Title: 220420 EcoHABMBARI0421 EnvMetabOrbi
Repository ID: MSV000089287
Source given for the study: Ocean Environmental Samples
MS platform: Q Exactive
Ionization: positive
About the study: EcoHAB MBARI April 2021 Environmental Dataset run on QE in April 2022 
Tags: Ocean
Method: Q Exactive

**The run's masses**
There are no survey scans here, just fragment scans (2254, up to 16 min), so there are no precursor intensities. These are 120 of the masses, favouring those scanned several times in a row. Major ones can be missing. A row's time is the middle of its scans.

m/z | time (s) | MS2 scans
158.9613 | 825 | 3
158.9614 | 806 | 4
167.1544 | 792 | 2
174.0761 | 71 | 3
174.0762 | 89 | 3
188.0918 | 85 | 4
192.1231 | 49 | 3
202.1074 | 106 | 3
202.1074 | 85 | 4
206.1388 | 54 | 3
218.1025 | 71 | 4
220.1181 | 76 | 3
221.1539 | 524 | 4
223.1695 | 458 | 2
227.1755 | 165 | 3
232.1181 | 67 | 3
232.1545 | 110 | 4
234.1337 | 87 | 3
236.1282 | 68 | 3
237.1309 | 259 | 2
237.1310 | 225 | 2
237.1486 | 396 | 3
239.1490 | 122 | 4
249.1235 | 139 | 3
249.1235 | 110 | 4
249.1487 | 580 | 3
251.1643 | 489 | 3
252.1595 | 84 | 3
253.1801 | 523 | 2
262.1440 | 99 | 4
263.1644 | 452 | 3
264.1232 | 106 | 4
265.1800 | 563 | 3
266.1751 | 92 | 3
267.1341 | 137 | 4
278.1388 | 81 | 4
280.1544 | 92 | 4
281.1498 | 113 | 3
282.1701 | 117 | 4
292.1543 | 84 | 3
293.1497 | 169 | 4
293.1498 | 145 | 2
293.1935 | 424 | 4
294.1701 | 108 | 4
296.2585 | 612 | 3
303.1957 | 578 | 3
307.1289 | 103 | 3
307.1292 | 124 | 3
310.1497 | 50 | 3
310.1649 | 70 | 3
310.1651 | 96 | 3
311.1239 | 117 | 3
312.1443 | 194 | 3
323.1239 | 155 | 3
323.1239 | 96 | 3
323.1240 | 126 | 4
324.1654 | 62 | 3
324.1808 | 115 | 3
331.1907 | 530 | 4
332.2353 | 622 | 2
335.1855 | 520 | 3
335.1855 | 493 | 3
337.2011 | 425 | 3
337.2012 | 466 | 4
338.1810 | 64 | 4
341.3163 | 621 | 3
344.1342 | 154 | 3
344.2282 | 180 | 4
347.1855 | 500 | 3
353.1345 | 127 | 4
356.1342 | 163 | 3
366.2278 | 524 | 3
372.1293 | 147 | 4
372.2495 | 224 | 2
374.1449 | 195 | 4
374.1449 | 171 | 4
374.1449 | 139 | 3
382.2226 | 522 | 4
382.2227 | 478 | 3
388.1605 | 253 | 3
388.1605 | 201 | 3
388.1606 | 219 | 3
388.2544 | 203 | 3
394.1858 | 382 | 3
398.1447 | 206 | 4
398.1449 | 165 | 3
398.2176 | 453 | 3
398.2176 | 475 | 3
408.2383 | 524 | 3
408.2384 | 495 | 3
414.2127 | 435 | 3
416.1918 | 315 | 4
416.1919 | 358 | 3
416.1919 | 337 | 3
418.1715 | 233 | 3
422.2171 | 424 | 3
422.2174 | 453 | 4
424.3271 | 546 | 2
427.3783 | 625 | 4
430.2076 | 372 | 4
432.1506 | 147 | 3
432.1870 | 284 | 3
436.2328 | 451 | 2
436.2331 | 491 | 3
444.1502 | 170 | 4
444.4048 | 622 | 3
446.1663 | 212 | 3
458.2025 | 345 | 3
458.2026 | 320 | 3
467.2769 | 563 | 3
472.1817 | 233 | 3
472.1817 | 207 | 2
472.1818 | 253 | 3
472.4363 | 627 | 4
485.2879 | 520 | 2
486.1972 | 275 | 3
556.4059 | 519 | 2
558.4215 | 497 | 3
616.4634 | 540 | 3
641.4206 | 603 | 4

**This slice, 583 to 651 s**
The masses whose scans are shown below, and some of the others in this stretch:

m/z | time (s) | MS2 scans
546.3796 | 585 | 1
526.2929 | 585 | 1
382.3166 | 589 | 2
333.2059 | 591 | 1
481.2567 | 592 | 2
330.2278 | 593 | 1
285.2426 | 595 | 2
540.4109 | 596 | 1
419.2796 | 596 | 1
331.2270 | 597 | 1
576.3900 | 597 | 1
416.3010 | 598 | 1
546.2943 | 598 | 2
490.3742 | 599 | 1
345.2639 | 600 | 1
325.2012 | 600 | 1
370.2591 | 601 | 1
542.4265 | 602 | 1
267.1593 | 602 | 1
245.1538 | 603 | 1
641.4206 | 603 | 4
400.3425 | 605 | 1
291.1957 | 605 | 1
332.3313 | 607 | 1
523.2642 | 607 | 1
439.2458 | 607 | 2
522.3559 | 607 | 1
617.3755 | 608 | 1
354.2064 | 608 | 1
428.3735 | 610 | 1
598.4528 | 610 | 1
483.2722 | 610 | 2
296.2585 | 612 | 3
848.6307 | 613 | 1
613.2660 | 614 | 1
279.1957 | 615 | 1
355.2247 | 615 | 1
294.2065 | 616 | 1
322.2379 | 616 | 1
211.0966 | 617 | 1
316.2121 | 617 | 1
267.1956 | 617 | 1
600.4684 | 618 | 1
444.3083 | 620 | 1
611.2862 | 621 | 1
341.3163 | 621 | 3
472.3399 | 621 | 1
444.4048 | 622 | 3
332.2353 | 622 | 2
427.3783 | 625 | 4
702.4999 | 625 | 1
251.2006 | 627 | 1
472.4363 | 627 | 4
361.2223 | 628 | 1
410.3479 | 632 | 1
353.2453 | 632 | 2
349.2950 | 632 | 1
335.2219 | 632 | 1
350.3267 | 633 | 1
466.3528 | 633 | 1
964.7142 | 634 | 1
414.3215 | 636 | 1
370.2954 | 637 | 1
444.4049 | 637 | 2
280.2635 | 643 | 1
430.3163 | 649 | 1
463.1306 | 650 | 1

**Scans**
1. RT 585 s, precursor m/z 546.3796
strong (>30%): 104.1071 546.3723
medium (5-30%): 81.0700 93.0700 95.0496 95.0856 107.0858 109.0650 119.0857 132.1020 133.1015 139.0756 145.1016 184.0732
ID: Ranked ion formulas (unconfirmed): C32H52NO6+ 0.89. Assuming C32H52NO6+: fragments: 145.1016 C11H13+, 139.0756 C8H11O2+, 133.1015 C10H13+, 119.0857 C9H11+, 109.0650 C7H9O+, 107.0858 C8H11+, 95.0856 C7H11+, 95.0496 C6H7O+, 93.0700 C7H9+, 81.0700 C6H9+.

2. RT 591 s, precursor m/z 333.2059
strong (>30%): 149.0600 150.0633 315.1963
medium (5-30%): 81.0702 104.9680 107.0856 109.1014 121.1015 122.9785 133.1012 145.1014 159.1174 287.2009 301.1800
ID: Precursor loses H2O to 315.1963, CH4O to 301.1800, CH2O2 to 287.2009. Low-mass fragments fit 159.1174 C12H15+, 145.1014 C11H13+, 133.1012 C10H13+, 121.1015 C9H13+, 109.1014 C8H13+, 107.0856 C8H11+, 81.0702 C6H9+.

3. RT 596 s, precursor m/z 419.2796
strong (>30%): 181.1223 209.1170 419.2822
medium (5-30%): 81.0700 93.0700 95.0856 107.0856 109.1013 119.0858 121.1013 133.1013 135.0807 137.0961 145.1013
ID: Composition C25H39O5+; not identified further.
Peak assignments:
- m/z 81.0700 C6H9+
- m/z 93.0700 C7H9+
- m/z 95.0856 C7H11+
- m/z 107.0856 C8H11+
- m/z 109.1013 C8H13+
- m/z 119.0858 C9H11+
- m/z 121.1013 C9H13+
- m/z 133.1013 C10H13+
- m/z 135.0807 C9H11O+
- m/z 137.0961 C9H13O+
- m/z 145.1013 C11H13+
- m/z 181.1223 C11H17O2+
- m/z 209.1170 C12H17O3+
- m/z 419.2822 C25H39O5+ precursor

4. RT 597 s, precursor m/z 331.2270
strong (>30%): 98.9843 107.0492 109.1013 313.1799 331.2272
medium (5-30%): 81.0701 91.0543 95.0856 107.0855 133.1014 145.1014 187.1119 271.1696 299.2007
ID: Ion C21H31O3+, likely [M+H]+ of C21H30O3; structure open.
Candidates for C21H30O3 [M+H]+, with the chance of each:
- Bezisterim, C#CC1(O)CCC2C3C(O)C=C4CC(O)CCC4(C)C3CCC21C: 0.16
- CCC=CC=COC=CC=CCC=CCC=CCCCC(=O)OC: 0.08
- COC1CCC(C)(C)C(C=CC(C)=CC=CC(C)=CC(=O)O)=C1C: 0.03
- not listed: 0.73
Peak assignments:
- m/z 81.0701 C6H9+
- m/z 91.0543 C7H7+
- m/z 95.0856 C7H11+
- m/z 107.0492 C7H7O+
- m/z 107.0855 C8H11+
- m/z 109.1013 C8H13+
- m/z 133.1014 C10H13+ (C11H18O3 lost)
- m/z 145.1014 C11H13+ (C10H18O3 lost)
- m/z 187.1119 C13H15O+ (C8H16O2 lost)
- m/z 271.1696 C18H23O2+ (C3H8O lost)
- m/z 299.2007 C20H27O2+ (CH4O lost)
- m/z 331.2272 C21H31O3+ precursor

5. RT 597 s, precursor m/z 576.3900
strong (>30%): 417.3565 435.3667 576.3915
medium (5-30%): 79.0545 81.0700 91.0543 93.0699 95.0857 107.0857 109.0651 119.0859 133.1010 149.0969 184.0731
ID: Low-mass fragments fit 133.1010 C10H13+, 119.0859 C9H11+, 109.0651 C7H9O+, 107.0857 C8H11+, 95.0857 C7H11+, 93.0699 C7H9+, 91.0543 C7H7+, 81.0700 C6H9+, 79.0545 C6H7+.

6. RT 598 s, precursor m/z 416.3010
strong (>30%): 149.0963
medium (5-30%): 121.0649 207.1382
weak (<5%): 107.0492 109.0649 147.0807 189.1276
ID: Ion formula probably C22H42NO6+.
Peak assignments:
- m/z 121.0649 C8H9O+
- m/z 147.0807 C10H11O+
- m/z 149.0963 C10H13O+
- m/z 207.1382 C13H19O2+

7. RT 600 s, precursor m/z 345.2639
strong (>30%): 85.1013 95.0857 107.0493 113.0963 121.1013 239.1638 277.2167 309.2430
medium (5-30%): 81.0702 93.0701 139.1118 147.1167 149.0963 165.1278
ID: Ion formula probably C19H37O5+.
Peak assignments:
- m/z 81.0702 C6H9+
- m/z 85.1013 C6H13+
- m/z 93.0701 C7H9+
- m/z 95.0857 C7H11+
- m/z 107.0493 C7H7O+
- m/z 113.0963 C7H13O+
- m/z 121.1013 C9H13+
- m/z 139.1118 C9H15O+
- m/z 147.1167 C11H15+
- m/z 149.0963 C10H13O+
- m/z 165.1278 C11H17O+
- m/z 277.2167 C18H29O2+
- m/z 309.2430 C19H33O3+ (2 H2O lost)

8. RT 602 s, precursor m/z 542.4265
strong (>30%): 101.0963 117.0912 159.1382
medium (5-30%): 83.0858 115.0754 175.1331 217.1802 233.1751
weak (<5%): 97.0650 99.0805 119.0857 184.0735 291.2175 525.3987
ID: Ion C27H60NO9+, likely [M+NH4]+ of C27H56O9; structure open. Class: Organooxygen compounds.
Candidates for C27H56O9 [M+NH4]+, with the chance of each:
- CCCOC(C)COC(C)COC(C)COC(C)COC(C)COC(C)COC(C)COC(C)CO: 0.17
- CC(O)COC(C)COC(C)COC(C)COC(C)COC(C)COC(C)COC(C)COC(C)C (in silico): 0.10
- not listed: 0.73
Peak assignments:
- m/z 83.0858 C6H11+
- m/z 99.0805 C6H11O+
- m/z 101.0963 C6H13O+
- m/z 115.0754 C6H11O2+
- m/z 117.0912 C6H13O2+
- m/z 159.1382 C9H19O2+
- m/z 175.1331 C9H19O3+
- m/z 217.1802 C12H25O3+
- m/z 233.1751 C12H25O4+

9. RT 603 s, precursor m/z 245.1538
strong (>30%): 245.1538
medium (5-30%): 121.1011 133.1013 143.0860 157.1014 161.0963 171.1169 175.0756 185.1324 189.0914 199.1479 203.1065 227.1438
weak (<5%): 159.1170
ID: Composition C16H21O2+; not identified further.
Peak assignments:
- m/z 121.1011 C9H13+ (C7H8O2 lost)
- m/z 133.1013 C10H13+ (C6H8O2 lost)
- m/z 143.0860 C11H11+ (C5H10O2 lost)
- m/z 157.1014 C12H13+ (C4H8O2 lost)
- m/z 159.1170 C12H15+ (C4H6O2 lost)
- m/z 161.0963 C11H13O+ (C5H8O lost)
- m/z 171.1169 C13H15+ (C3H6O2 lost)
- m/z 175.0756 C11H11O2+ (C5H10 lost)
- m/z 185.1324 C14H17+ (C2H4O2 lost)
- m/z 189.0914 C12H13O2+ (C4H8 lost)
- m/z 199.1479 C15H19+ (CH2O2 lost)
- m/z 203.1065 C13H15O2+ (C3H6 lost)
- m/z 227.1438 C16H19O+ (H2O lost)
- m/z 245.1538 C16H21O2+ precursor

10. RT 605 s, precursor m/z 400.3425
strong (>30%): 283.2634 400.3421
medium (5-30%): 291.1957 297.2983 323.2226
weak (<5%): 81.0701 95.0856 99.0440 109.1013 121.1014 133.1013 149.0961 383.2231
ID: Composition C23H46NO4+; not identified further.
Peak assignments:
- m/z 283.2634 C18H35O2+ (C5H11NO2 lost)
- m/z 400.3421 C23H46NO4+ precursor

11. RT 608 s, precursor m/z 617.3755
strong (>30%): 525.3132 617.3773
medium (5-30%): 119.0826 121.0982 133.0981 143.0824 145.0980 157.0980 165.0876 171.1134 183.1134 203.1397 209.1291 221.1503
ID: Low-mass fragments fit 171.1134 C8H15N2O2+.

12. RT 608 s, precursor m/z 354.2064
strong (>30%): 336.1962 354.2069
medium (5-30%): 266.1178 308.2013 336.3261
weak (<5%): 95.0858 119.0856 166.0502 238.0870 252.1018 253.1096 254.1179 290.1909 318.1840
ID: Composition C22H28NO3+; not identified further.
Peak assignments:
- m/z 95.0858 C7H11+
- m/z 119.0856 C9H11+
- m/z 166.0502 C8H8NO3+ (C14H20 lost)
- m/z 238.0870 C15H12NO2+ (C7H16O lost)
- m/z 252.1018 C16H14NO2+ (C6H14O lost)
- m/z 254.1179 C16H16NO2+ (C6H12O lost)
- m/z 266.1178 C17H16NO2+ (C5H12O lost)
- m/z 290.1909 C21H24N+ (CH2O2 + H2O lost)
- m/z 308.2013 C21H26NO+ (CH2O2 lost)
- m/z 336.1962 C22H26NO2+ (H2O lost)
- m/z 354.2069 C22H28NO3+ precursor

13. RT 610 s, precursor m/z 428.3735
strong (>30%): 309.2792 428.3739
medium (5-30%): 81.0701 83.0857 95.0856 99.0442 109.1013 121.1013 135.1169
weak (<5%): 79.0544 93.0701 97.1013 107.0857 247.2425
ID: Composition C25H50NO4+; not identified further.
Peak assignments:
- m/z 81.0701 C6H9+
- m/z 83.0857 C6H11+
- m/z 95.0856 C7H11+
- m/z 97.1013 C7H13+
- m/z 99.0442 C5H7O2+
- m/z 107.0857 C8H11+
- m/z 109.1013 C8H13+
- m/z 121.1013 C9H13+
- m/z 135.1169 C10H15+
- m/z 309.2792 C20H37O2+ (C5H13NO2 lost)
- m/z 428.3739 C25H50NO4+ precursor

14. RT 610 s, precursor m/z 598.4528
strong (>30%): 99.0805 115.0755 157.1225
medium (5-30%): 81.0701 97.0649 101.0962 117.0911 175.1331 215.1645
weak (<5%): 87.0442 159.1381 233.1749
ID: Ion C30H64NO10+, likely [M+NH4]+ of C30H60O10; structure open.
Candidates for C30H60O10 [M+NH4]+, with the chance of each:
- C=CCOCC(C)OCC(C)OCC(C)OCC(C)OCC(C)OCC(C)OCC(C)OCC(C)OCC(C)O (in silico): 0.16
- C=CCOC(C)COC(C)COC(C)COC(C)COC(C)COC(C)COC(C)COC(C)COC(C)CO (in silico): 0.04
- 1,5,9,13,17,21,25,29,33,37-decaoxacyclotetracontane, C1COCCCOCCCOCCCOCCCOCCCOCCCOCCCOCCCOCCCOC1: 0.03
- not listed: 0.77
Peak assignments:
- m/z 81.0701 C6H9+
- m/z 97.0649 C6H9O+
- m/z 99.0805 C6H11O+
- m/z 101.0962 C6H13O+
- m/z 115.0755 C6H11O2+
- m/z 117.0911 C6H13O2+
- m/z 157.1225 C9H17O2+
- m/z 175.1331 C9H19O3+
- m/z 215.1645 C12H23O3+

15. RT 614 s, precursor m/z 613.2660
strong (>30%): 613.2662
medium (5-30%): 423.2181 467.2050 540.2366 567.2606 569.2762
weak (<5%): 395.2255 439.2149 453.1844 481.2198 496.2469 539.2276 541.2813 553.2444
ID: Ion C34H37N4O7+, likely [M+H]+ of C34H36N4O7; structure open. Class: Tetrapyrroles and derivatives.
Candidates for C34H36N4O7 [M+H]+, with the chance of each:
- COC(=O)CCC1=C(C)C2=NC1=CC1=NC(=CC3=C(O)C(C)(C(=O)O)C(=CC4=NC(=C2)C(C)=C4C)N3)C(C)=C1CCC(=O)OC (in silico): 0.06
- CCC1=C(C)C2=CC3=NC(=C(C)C3=C(C)O)C=C3NC(=C(CC(=O)O)C4=NC(=CC1=N2)C(C)=C4C(=O)O)C(CCC(=O)O)C3C (in silico): 0.04
- not listed: 0.90
Peak assignments:
- m/z 395.2255 C28H29NO+•
- m/z 467.2050 C25H29N3O6+•
- m/z 540.2366 C31H32N4O5+•
- m/z 541.2813 C32H37N4O4+ (C2O3 lost)
- m/z 553.2444 C32H33N4O5+ (C2H4O2 lost)
- m/z 567.2606 C33H35N4O5+ (CH2O2 lost)
- m/z 569.2762 C33H37N4O5+ (CO2 lost)
- m/z 613.2662 C34H37N4O7+ precursor

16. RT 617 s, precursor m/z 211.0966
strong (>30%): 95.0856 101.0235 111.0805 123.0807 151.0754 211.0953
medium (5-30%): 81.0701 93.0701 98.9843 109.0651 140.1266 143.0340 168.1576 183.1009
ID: Composition C11H15O4+; not identified further.
Peak assignments:
- m/z 81.0701 C6H9+ (C5H6O4 lost)
- m/z 93.0701 C7H9+ (C4H6O4 lost)
- m/z 95.0856 C7H11+ (C4H4O4 lost)
- m/z 101.0235 C4H5O3+ (C7H10O lost)
- m/z 109.0651 C7H9O+ (C4H6O3 lost)
- m/z 111.0805 C7H11O+ (C4H4O3 lost)
- m/z 123.0807 C8H11O+ (C3H4O3 lost)
- m/z 143.0340 C6H7O4+ (C5H8 lost)
- m/z 151.0754 C9H11O2+ (C2H4O2 lost)
- m/z 183.1009 C10H15O3+ (CO lost)
- m/z 211.0953 C11H15O4+ precursor

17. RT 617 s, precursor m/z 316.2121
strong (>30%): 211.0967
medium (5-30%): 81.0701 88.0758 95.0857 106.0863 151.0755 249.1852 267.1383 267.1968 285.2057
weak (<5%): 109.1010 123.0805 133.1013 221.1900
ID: Ion C16H30NO5+, likely [M+NH4]+ of C16H26O5; structure open. Much of the strong signal is not assigned to this ion.

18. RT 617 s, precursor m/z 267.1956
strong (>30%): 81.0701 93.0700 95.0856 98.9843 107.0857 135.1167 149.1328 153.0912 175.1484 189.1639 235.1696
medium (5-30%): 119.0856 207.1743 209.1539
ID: Composition C16H27O3+; not identified further.
Candidates for C16H26O3 [M+H]+, with the chance of each:
- COC(=O)C=C(C)CCC=C(C)CCC1OC1(C)C: 0.16
- not listed: 0.84
Peak assignments:
- m/z 81.0701 C6H9+ (C10H18O3 lost)
- m/z 93.0700 C7H9+ (C9H18O3 lost)
- m/z 95.0856 C7H11+ (C9H16O3 lost)
- m/z 107.0857 C8H11+ (C8H16O3 lost)
- m/z 119.0856 C9H11+ (C7H16O3 lost)
- m/z 135.1167 C10H15+ (C6H12O3 lost)
- m/z 149.1328 C11H17+ (C5H10O3 lost)
- m/z 153.0912 C9H13O2+ (C7H14O lost)
- m/z 175.1484 C13H19+ (C3H8O3 lost)
- m/z 189.1639 C14H21+ (C2H6O3 lost)
- m/z 207.1743 C14H23O+ (C2H4O2 lost)
- m/z 209.1539 C13H21O2+ (C3H6O lost)
- m/z 235.1696 C15H23O2+ (CH4O lost)

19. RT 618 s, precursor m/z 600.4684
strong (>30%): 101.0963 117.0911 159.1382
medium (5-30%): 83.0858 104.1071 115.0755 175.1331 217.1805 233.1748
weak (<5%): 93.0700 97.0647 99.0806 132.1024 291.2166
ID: Ion C30H66NO10+, likely [M+NH4]+ of C30H62O10; structure open.
Candidates for C30H62O10 [M+NH4]+, with the chance of each:
- CC(O)COC(C)COC(C)COC(C)COC(C)COC(C)COC(C)COC(C)COC(C)COC(C)C (in silico): 0.12
- not listed: 0.88
Peak assignments:
- m/z 83.0858 C6H11+
- m/z 99.0806 C6H11O+
- m/z 101.0963 C6H13O+
- m/z 115.0755 C6H11O2+
- m/z 117.0911 C6H13O2+
- m/z 159.1382 C9H19O2+
- m/z 175.1331 C9H19O3+
- m/z 217.1805 C12H25O3+
- m/z 233.1748 C12H25O4+
- m/z 291.2166 C15H31O5+

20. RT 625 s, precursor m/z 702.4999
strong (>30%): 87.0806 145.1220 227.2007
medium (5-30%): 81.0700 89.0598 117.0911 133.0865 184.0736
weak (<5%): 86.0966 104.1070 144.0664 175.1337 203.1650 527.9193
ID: Ion C34H72NO13+, likely [M+NH4]+ of C34H68O13; structure open.
Candidates for C34H68O13 [M+NH4]+, with the chance of each:
- CCCCCCCCCCCC(=O)OCCOCCOCCOCCOCCOCCOCCOCCOCCOCCOCCO: 0.41
- not listed: 0.59
Peak assignments:
- m/z 81.0700 C6H9+
- m/z 87.0806 C5H11O+
- m/z 89.0598 C4H9O2+
- m/z 117.0911 C6H13O2+
- m/z 133.0865 C6H13O3+
- m/z 145.1220 C8H17O2+
- m/z 203.1650 C11H23O3+
- m/z 227.2007 C14H27O2+

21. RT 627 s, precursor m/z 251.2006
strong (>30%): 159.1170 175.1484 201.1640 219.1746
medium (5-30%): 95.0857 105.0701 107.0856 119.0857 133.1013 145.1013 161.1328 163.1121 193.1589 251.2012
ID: Level 3: related to the [M+H-H2O]+ ion of 5-hydroxyculmorin, CC1(C)C(O)CCC2(C)C3C(O)CC2(C)C(O)C31, with +CH2 (+14.0157 Da). That gives C16H27O2+. Reads as one more CH2 (methylated form or homolog). Treat the relationship as a lead only.
Peak assignments:
- m/z 95.0857 C7H11+ (C9H16O2 lost)
- m/z 105.0701 C8H9+ (C8H18O2 lost)
- m/z 107.0856 C8H11+ (C8H16O2 lost)
- m/z 119.0857 C9H11+ (C7H16O2 lost)
- m/z 133.1013 C10H13+ (C6H14O2 lost)
- m/z 161.1328 C12H17+ (C4H10O2 lost)
- m/z 163.1121 C11H15O+ (C5H12O lost)
- m/z 175.1484 C13H19+ (C3H8O2 lost)
- m/z 193.1589 C13H21O+ (C3H6O lost)
- m/z 201.1640 C15H21+
- m/z 219.1746 C15H23O+ (CH4O lost)
- m/z 251.2012 C16H27O2+ precursor

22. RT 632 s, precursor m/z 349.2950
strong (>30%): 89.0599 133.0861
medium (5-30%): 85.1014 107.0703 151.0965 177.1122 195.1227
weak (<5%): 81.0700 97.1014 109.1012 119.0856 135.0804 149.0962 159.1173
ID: Ion C19H41O5+, likely [M+H]+ of C19H40O5; structure open. Class: Organooxygen compounds.
Peak assignments:
- m/z 85.1014 C6H13+
- m/z 107.0703 C4H11O3+
- m/z 109.1012 C8H13+
- m/z 151.0965 C6H15O4+ (C13H26O lost)
- m/z 195.1227 C8H19O5+ (C11H22 lost)

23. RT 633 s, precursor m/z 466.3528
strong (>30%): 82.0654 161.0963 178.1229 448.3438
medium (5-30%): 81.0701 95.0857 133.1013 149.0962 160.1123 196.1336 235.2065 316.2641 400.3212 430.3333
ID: Ion C27H48NO5+, likely [M+H]+ of C27H47NO5; structure open.
Peak assignments:
- m/z 81.0701 C6H9+
- m/z 82.0654 C5H8N+
- m/z 95.0857 C7H11+
- m/z 133.1013 C10H13+
- m/z 149.0962 C10H13O+
- m/z 160.1123 C11H14N+
- m/z 161.0963 C11H13O+
- m/z 178.1229 C11H16NO+
- m/z 196.1336 C11H18NO2+
- m/z 235.2065 C16H27O+
- m/z 316.2641 C21H34NO+ (C6H14O4 lost)
- m/z 400.3212 C26H42NO2+
- m/z 430.3333 C27H44NO3+ (2 H2O lost)
- m/z 448.3438 C27H46NO4+ (H2O lost)

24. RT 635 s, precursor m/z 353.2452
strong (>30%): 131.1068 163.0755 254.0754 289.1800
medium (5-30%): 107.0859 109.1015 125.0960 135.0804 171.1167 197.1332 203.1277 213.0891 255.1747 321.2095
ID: Low-mass fragments fit 171.1167 C13H15+, 135.0804 C9H11O+, 131.1068 C7H15O2+, 125.0960 C8H13O+, 109.1015 C8H13+, 107.0859 C8H11+.

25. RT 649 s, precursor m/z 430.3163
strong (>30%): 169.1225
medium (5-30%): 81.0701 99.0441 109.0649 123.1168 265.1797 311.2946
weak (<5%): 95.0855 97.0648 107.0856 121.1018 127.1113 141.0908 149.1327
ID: Ranked ion formulas (unconfirmed): C23H44NO6+ 0.62. Assuming C23H44NO6+: fragment formulas: 311.2946 C20H39O2+, 169.1225 C10H17O2+, 149.1327 C11H17+, 127.1113 C8H15O+, 123.1168 C9H15+, 121.1018 C9H13+, 109.0649 C7H9O+, 107.0856 C8H11+, 99.0441 C5H7O2+, 97.0648 C6H9O+, 95.0855 C7H11+, 81.0701 C6H9+.

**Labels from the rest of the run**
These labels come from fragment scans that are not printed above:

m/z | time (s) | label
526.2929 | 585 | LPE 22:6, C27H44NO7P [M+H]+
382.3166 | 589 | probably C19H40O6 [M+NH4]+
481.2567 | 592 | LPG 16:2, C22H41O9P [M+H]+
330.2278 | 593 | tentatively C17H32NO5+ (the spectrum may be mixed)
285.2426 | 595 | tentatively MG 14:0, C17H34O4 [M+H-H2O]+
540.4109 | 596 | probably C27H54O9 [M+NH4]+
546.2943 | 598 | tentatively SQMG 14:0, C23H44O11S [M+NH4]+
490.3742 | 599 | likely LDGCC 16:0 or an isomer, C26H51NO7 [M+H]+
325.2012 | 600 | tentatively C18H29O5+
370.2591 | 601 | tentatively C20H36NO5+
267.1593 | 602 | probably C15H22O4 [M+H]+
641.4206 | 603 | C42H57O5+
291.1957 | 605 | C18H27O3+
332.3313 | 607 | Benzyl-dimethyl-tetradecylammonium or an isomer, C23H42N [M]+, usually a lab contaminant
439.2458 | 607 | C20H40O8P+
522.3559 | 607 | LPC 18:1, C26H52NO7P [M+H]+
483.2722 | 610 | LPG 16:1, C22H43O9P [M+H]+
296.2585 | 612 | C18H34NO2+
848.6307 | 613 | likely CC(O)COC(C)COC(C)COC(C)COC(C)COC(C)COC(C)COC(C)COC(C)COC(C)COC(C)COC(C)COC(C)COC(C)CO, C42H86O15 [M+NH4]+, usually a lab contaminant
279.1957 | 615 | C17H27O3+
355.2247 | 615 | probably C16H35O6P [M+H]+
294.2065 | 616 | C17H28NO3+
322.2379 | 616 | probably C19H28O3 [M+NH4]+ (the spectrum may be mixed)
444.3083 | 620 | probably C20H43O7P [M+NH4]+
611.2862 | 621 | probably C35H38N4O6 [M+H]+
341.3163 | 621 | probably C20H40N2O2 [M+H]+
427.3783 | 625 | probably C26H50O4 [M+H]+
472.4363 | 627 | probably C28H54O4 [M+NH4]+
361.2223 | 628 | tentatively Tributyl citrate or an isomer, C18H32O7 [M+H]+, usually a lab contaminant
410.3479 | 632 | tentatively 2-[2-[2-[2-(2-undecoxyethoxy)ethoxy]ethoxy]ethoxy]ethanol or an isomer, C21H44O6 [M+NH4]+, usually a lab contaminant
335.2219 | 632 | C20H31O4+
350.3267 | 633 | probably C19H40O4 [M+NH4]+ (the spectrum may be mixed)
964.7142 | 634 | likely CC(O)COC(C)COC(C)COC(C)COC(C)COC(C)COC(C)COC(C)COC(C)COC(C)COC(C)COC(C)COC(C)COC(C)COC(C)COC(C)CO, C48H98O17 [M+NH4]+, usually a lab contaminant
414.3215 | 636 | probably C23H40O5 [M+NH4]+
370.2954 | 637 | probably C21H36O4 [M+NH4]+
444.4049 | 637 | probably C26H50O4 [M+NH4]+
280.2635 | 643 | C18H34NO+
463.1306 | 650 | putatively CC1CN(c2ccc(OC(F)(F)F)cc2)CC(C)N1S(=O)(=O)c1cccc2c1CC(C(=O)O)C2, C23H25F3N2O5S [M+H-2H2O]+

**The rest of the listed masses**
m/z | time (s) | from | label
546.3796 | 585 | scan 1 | unknown
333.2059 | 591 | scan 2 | unknown
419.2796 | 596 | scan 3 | C25H39O5+
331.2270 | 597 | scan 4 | probably C21H30O3 [M+H]+
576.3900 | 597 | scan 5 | unknown
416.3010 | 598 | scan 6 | tentatively C22H42NO6+
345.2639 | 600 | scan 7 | tentatively C19H37O5+
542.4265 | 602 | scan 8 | probably C27H56O9 [M+NH4]+
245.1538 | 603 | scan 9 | C16H21O2+
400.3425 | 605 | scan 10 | C23H46NO4+
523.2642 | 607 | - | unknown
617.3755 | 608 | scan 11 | unknown
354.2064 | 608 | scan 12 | C22H28NO3+
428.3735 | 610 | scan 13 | C25H50NO4+
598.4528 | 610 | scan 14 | probably C30H60O10 [M+NH4]+
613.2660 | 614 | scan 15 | probably C34H36N4O7 [M+H]+
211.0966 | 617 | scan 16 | C11H15O4+
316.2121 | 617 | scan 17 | probably C16H26O5 [M+NH4]+ (the spectrum may be mixed)
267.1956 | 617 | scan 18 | C16H27O3+
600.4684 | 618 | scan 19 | probably C30H62O10 [M+NH4]+
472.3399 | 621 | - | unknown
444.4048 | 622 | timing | probably [M+NH4]+ of the molecule that gives 427.3783 (C26H50O4)
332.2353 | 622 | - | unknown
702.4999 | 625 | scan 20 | probably C34H68O13 [M+NH4]+
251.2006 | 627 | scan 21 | C16H27O2+
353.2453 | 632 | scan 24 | unknown
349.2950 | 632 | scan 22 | probably C19H40O5 [M+H]+
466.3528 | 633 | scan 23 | probably C27H47NO5 [M+H]+
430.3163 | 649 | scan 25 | unknown

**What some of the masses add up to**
- At 625 s, 2 masses probably come from one molecule, C26H50O4: 427.3783 [M+H]+ and 444.4048 [M+NH4]+.